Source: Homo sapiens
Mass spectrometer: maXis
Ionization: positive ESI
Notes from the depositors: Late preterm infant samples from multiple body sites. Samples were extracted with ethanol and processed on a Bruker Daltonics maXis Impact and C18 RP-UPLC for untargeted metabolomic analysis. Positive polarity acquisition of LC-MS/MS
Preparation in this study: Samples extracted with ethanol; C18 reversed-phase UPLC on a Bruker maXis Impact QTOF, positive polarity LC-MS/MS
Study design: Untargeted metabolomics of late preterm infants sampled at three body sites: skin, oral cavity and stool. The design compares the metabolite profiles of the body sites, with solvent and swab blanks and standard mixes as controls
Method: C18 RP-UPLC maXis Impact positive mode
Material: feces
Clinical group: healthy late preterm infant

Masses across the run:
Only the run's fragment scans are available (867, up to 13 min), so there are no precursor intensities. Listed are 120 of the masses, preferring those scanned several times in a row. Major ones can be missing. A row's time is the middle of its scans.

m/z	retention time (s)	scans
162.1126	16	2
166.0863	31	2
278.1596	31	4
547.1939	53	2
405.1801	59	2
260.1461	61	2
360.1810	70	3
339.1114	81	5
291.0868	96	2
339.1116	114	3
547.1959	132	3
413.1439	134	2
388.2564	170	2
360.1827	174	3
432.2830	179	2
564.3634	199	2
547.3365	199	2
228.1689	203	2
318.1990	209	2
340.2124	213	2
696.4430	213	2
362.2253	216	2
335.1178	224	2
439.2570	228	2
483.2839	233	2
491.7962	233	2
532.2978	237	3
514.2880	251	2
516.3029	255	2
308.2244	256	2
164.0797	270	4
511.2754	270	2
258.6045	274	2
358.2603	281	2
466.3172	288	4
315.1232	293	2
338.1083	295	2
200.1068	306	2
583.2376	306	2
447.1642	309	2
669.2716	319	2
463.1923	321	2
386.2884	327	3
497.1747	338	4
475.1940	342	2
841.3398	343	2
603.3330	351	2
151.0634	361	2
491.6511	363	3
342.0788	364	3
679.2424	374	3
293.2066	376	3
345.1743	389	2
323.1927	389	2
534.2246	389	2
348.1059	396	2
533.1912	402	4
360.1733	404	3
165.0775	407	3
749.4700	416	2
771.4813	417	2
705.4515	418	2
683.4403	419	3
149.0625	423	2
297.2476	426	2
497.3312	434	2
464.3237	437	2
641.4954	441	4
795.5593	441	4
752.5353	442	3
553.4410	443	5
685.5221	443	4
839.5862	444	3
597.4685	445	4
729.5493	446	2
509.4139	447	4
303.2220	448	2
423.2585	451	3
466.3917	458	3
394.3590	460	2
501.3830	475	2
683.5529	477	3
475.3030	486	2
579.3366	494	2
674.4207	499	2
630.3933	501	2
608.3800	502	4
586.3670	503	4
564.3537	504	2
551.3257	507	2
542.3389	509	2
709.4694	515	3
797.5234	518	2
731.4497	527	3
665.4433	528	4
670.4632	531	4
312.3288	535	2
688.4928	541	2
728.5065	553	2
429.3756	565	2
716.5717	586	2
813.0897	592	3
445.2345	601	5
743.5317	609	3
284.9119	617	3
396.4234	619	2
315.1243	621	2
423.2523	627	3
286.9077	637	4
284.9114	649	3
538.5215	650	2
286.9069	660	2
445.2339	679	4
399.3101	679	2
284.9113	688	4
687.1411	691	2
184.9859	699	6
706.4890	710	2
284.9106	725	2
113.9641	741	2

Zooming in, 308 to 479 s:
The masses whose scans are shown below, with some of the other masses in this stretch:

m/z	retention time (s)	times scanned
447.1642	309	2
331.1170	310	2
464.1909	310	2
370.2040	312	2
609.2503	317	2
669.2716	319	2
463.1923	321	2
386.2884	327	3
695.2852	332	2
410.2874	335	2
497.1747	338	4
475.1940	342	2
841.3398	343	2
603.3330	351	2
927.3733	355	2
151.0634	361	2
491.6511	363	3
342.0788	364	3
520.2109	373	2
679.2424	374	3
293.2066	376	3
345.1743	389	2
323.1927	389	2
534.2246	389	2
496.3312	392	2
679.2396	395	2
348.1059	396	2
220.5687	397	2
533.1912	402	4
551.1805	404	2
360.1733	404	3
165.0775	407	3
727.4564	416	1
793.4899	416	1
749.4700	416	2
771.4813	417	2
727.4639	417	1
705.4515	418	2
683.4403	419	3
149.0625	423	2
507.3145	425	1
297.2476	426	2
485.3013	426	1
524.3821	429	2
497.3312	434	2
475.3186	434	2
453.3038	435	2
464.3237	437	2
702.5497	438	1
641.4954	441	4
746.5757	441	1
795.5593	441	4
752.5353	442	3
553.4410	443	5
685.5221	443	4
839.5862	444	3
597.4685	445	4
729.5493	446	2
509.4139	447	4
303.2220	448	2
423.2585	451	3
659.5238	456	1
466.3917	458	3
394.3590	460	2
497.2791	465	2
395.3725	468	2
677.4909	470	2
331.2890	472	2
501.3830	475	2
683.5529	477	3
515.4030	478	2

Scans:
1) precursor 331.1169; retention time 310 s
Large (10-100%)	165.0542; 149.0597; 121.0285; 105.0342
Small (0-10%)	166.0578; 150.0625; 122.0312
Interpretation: C18H19O6+; most likely C18H18O6 as [M+H]+. No structure assigned. Class: Benzene and substituted derivatives.
Candidates for C18H18O6 [M+H]+, with the chance of each: O=C(OCCOCCOC(=O)c1ccc(O)cc1)c1ccccc1 (in silico): 17% | O=C(OCCOCCOC(=O)c1ccccc1O)c1ccccc1 (in silico): 6% | none of these: 77%
Peak formulas, by exact mass: 105.0342 C7H5O+ | 121.0285 C7H5O2+ | 149.0597 C9H9O2+ | 165.0542 C9H9O3+

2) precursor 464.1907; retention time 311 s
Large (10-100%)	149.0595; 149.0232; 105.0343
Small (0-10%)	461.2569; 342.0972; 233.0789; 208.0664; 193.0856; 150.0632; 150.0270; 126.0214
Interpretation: C23H30NO9+; most likely C23H26O9 as [M+NH4]+. No structure assigned. Class: Benzene and substituted derivatives.
Candidates for C23H26O9 [M+NH4]+, with the chance of each: O=C(OCCOCCOC(=O)c1ccccc1C(=O)OCCOCCO)c1ccccc1 (in silico): 23% | none of these: 77%
Peak formulas, by exact mass: 105.0343 C7H5O+ | 149.0232 C8H5O3+ | 149.0595 C9H9O2+ | 193.0856 C11H13O3+

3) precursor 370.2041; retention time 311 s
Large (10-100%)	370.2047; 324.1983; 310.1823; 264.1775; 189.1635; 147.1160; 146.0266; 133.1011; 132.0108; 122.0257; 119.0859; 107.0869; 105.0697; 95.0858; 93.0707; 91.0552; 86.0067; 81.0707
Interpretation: C19H32NO4S+; most likely C19H31NO4S as [M+H]+. No structure assigned.
Peak formulas, by exact mass: 81.0707 C6H9+ | 86.0067 C3H4NS+ | 91.0552 C7H7+ | 93.0707 C7H9+ | 95.0858 C7H11+ | 105.0697 C8H9+ | 107.0869 C8H11+ | 119.0859 C9H11+ | 132.0108 C4H6NO2S+ | 133.1011 C10H13+ | 146.0266 C5H8NO2S+ | 147.1160 C11H15+ | 189.1635 C14H21+ | 310.1823 C17H28NO2S+ (loss of C2H4O2) | 324.1983 C18H30NO2S+ (loss of CH2O2) | 370.2047 C19H32NO4S+ (precursor)

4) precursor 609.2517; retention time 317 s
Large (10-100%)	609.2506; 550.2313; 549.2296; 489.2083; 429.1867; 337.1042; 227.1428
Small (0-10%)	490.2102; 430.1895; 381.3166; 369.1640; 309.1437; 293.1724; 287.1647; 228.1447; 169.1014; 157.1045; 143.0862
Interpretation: C28H42NaO13+; most likely C28H42O13 as [M+Na]+. No structure assigned.
Peak formulas, by exact mass: 143.0862 C11H11+ | 293.1724 C15H26NaO4+ | 309.1437 C18H22NaO3+ | 429.1867 C22H30NaO7+ | 549.2296 C26H38NaO11+ (loss of C2H4O2) | 609.2506 C28H42NaO13+ (precursor)

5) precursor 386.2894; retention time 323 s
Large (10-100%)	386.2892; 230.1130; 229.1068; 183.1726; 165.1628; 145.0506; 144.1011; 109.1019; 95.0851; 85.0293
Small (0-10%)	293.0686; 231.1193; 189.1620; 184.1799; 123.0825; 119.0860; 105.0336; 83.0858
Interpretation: acylcarnitine; CAR 14:1;O; C21H39NO5; [M+H]+. Only the carbons, unsaturation and extra oxygens of the chain are known.
Peak formulas, by exact mass: 83.0858 C6H11+ | 85.0293 C4H5O2+ | 95.0851 C7H11+ | 105.0336 C7H5O+ | 109.1019 C8H13+ | 119.0860 C9H11+ | 123.0825 C8H11O+ | 144.1011 C7H14NO2+ | 145.0506 C6H9O4+ | 165.1628 C12H21+ | 229.1068 C11H17O5+ | 386.2892 C21H40NO5+ (precursor)

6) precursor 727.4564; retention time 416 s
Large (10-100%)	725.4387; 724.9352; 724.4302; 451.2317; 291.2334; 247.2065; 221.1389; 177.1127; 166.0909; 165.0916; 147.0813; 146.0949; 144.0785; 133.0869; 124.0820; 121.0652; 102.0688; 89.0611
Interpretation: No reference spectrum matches. No formula scored well. By mass alone: 89.0611 C4H9O2+. Possible markers: 89.0611 (polyethylene glycol unit).

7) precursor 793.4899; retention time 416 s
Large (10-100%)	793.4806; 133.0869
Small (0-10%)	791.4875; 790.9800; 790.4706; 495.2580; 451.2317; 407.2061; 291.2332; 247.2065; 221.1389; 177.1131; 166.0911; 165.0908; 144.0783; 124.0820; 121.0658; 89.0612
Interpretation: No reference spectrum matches. No formula scored well. By mass alone: 89.0612 C4H9O2+. Possible markers: 89.0612 (polyethylene glycol unit).

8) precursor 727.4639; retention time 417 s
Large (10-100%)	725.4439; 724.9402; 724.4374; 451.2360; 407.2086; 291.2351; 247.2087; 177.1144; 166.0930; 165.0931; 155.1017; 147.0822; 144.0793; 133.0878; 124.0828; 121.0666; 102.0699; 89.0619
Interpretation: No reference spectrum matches. No formula scored well. By mass alone: 89.0619 C4H9O2+. Possible markers: 89.0619 (polyethylene glycol unit).

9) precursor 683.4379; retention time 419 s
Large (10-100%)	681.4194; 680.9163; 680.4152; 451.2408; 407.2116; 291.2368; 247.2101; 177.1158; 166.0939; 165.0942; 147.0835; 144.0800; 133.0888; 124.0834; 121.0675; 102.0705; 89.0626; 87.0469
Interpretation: Ion formula probably C35H64NaO11+. This scan alone may not settle the call.

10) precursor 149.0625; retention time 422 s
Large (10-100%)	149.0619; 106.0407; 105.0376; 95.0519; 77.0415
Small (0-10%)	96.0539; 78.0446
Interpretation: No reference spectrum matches. Formula candidates: C6H13O2S+, score 0.23.

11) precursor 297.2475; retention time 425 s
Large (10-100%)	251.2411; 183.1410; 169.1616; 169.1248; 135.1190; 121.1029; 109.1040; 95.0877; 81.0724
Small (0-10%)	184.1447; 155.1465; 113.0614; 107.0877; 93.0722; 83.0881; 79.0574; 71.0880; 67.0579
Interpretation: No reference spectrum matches. No formula scored well. Mass differences fit CH2O2 to 251.2411. By mass alone: 169.1248 C10H17O2+, 135.1190 C10H15+, 121.1029 C9H13+, 107.0877 C8H11+, 95.0877 C7H11+, 93.0722 C7H9+.

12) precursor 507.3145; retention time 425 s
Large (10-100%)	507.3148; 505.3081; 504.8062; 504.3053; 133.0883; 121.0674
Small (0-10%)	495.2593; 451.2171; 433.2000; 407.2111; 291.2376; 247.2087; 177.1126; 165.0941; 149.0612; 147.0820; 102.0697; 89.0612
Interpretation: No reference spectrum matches. No formula scored well. By mass alone: 89.0612 C4H9O2+. Possible markers: 89.0612 (polyethylene glycol unit).

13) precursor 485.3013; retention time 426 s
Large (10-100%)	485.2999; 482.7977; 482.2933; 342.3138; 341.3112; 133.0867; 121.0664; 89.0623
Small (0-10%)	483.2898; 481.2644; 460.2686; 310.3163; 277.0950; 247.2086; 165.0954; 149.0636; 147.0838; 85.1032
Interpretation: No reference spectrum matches. No formula scored well. By mass alone: 85.1032 C6H13+.

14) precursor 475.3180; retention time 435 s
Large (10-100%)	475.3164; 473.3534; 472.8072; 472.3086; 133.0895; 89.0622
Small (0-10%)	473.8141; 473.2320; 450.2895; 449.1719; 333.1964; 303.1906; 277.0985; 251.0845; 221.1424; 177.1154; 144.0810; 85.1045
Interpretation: Ion formula probably C27H43N2O5+. This spectrum alone may not be enough to confirm it.

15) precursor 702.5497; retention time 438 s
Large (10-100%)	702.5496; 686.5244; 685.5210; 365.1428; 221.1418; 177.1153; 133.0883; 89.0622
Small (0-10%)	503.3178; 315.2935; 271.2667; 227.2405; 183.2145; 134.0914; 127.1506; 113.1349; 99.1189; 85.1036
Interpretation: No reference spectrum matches. No formula scored well. Mass differences fit NH3 to 685.5210. By mass alone: 113.1349 C8H17+, 99.1189 C7H15+.

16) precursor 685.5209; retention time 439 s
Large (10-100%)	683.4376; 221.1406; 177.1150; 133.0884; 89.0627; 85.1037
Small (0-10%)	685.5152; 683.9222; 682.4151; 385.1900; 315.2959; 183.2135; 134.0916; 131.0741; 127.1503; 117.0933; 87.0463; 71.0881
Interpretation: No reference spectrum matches. No formula scored well. By mass alone: 127.1503 C9H19+, 117.0933 C6H13O2+, 87.0463 C4H7O2+.

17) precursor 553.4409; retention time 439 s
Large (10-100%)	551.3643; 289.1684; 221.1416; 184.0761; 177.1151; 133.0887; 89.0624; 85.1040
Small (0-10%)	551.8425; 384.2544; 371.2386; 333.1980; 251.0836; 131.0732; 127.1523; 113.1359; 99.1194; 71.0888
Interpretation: Ion formula probably C28H61N2O8+. This ion alone may not settle the call.
Peak formulas, by exact mass: 184.0761 C12H10NO+ | 371.2386 C15H35N2O8+

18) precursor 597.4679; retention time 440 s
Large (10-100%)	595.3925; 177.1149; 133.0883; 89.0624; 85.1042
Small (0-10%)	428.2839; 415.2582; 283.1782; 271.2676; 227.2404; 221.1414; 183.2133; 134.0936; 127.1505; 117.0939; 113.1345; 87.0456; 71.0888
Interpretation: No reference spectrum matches. No formula scored well. By mass alone: 127.1505 C9H19+, 113.1345 C8H17+.

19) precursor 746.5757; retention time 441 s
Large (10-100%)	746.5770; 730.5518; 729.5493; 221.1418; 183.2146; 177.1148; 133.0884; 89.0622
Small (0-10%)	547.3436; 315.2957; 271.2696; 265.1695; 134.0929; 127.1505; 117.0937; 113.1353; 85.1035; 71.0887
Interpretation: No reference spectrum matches. No formula scored well. Mass differences fit NH3 to 729.5493. By mass alone: 127.1505 C9H19+.

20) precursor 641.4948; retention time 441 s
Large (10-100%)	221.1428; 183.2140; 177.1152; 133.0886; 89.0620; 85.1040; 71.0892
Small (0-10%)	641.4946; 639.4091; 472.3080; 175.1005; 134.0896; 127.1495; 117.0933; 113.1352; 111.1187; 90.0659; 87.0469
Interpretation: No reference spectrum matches. No formula scored well. By mass alone: 127.1495 C9H19+, 117.0933 C6H13O2+.

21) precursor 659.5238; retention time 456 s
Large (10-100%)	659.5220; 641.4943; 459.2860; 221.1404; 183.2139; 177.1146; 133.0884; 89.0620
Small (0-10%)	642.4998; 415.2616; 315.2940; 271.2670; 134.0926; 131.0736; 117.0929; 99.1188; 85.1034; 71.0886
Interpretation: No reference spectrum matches. No formula scored well. By mass alone: 99.1188 C7H15+, 85.1034 C6H13+.

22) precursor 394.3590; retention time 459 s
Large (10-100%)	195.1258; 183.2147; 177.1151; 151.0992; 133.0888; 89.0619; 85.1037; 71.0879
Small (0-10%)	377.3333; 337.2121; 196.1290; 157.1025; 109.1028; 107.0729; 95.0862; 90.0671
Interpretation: C21H48NO5+; most likely C21H44O5 as [M+NH4]+. No structure assigned.

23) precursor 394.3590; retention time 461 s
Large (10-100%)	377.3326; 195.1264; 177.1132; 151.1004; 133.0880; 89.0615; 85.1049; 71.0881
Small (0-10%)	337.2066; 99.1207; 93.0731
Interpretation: C21H48NO5+; most likely C21H44O5 as [M+NH4]+. No structure assigned. Class: Organooxygen compounds.
Candidates for C21H44O5 [M+NH4]+, with the chance of each: 2-[2-[2-(2-tridecoxyethoxy)ethoxy]ethoxy]ethanol, CCCCCCCCCCCCCOCCOCCOCCOCCO: 13% | 2-[2-[2-(2-tridecan-7-yloxyethoxy)ethoxy]ethoxy]ethanol, CCCCCCC(CCCCCC)OCCOCCOCCOCCO: 6% | CCCCCCCCCCCC(C)OCCOCCOCCOCCO (in silico): 4% | none of these: 77%

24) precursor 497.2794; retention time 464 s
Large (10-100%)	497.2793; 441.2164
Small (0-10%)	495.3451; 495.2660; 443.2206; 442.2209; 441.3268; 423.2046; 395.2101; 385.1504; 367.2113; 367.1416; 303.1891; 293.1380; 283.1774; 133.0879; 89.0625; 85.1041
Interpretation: Ion formula probably C24H42NaO9+. This scan alone may not settle the call.
Peak formulas, by exact mass: 133.0879 C6H13O3+ | 283.1774 C12H27O7+ | 293.1380 C14H22NaO5+ | 367.1416 C16H24NaO8+ | 385.1504 C16H26NaO9+ | 423.2046 C20H32NaO8+ (loss of C4H10O) | 441.2164 C20H34NaO9+ (loss of C4H8) | 497.2793 C24H42NaO9+ (precursor)

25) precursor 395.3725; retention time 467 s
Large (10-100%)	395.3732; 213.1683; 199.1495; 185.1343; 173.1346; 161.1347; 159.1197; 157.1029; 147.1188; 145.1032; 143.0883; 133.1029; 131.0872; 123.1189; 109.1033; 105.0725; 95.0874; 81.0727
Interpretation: Ion formula probably C29H47+. Class: Steroids and steroid derivatives. This scan alone may not settle the call.
Peak formulas, by exact mass: 95.0874 C7H11+ | 109.1033 C8H13+ | 123.1189 C9H15+ | 131.0872 C10H11+ | 133.1029 C10H13+ | 145.1032 C11H13+ | 147.1188 C11H15+ | 157.1029 C12H13+ | 161.1347 C12H17+ | 173.1346 C13H17+ | 185.1343 C14H17+ | 199.1495 C15H19+ | 395.3732 C29H47+ (precursor)

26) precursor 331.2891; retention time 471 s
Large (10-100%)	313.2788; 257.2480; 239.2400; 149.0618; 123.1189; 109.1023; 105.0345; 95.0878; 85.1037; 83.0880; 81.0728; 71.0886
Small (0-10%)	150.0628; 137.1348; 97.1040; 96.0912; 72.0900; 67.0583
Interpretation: The ion is C19H39O4+. This scan alone may not settle the call. Some main peaks are unassigned, so the spectrum may be mixed.

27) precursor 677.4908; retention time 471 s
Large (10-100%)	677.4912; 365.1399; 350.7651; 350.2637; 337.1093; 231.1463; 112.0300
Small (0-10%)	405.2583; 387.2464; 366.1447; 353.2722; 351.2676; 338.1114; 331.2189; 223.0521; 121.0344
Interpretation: Ion formula probably C34H70NaO11+. This ion alone may not settle the call.

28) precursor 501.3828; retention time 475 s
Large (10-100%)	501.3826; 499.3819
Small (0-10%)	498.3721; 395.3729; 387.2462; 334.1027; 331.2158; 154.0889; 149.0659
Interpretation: Ion formula probably C26H54NaO7+. This ion alone may not settle the call.

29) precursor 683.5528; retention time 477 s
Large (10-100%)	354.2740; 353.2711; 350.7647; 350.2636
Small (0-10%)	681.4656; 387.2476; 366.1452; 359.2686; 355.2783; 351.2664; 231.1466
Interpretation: Ion formula probably C38H76NaO8+. This scan alone may not settle the call.

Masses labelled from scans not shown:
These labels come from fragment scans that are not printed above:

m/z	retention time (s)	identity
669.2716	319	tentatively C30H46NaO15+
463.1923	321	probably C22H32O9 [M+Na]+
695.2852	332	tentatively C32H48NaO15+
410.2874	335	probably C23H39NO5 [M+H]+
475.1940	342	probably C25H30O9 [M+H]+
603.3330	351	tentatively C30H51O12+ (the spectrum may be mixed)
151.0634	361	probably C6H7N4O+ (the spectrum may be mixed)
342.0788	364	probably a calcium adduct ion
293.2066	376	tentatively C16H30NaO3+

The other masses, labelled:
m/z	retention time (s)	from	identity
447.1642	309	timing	probably [M+H]+ of the molecule that gives 464.1909 (C23H26O9)
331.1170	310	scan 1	probably C18H18O6 [M+H]+
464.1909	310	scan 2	probably C23H26O9 [M+NH4]+
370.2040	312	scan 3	probably C19H31NO4S [M+H]+
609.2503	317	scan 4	probably C28H42O13 [M+Na]+
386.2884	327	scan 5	CAR 14:1;O, C21H39NO5 [M+H]+
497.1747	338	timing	probably [M+Na]+ of the molecule that gives 475.1940 (C25H30O9)
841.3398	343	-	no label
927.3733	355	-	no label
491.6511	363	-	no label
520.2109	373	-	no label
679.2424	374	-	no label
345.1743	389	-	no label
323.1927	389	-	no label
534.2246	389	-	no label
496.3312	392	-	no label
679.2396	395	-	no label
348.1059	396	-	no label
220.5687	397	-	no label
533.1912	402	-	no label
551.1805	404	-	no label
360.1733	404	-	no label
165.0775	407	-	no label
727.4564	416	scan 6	no label
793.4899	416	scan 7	no label
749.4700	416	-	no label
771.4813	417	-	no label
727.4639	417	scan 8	no label
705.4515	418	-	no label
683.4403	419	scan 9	tentatively C35H64NaO11+
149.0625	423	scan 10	no label
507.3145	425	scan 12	no label
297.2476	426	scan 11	no label
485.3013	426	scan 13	no label
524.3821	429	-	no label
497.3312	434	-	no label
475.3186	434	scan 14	tentatively C27H43N2O5+
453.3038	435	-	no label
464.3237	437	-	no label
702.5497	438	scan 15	no label
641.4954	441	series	probably an ethoxylated polymer, in a series 44.026 Da apart in neutral mass
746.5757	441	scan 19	no label
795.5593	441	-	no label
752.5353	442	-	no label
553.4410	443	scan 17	tentatively C28H61N2O8+
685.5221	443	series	probably an ethoxylated polymer, in a series 44.026 Da apart in neutral mass
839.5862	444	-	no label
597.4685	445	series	probably an ethoxylated polymer, in a series 44.026 Da apart in neutral mass
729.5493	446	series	probably an ethoxylated polymer, in a series 44.026 Da apart in neutral mass
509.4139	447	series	probably an ethoxylated polymer, in a series 44.026 Da apart in neutral mass
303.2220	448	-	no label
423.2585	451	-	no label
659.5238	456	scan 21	no label
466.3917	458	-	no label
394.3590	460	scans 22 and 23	probably C21H44O5 [M+NH4]+
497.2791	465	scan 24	tentatively C24H42NaO9+
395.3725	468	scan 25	tentatively C29H47+
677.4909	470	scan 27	tentatively C34H70NaO11+
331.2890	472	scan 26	probably C19H39O4+ (the spectrum may be mixed)
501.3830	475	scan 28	tentatively C26H54NaO7+
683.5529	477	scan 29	tentatively C38H76NaO8+
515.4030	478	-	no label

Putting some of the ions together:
- At 310 s, 2 masses probably come from one molecule, C23H26O9: 464.1909 [M+NH4]+ and 447.1642 [M+H]+.
- At 342 s, 2 masses probably come from one molecule, C25H30O9: 475.1940 [M+H]+ and 497.1747 [M+Na]+.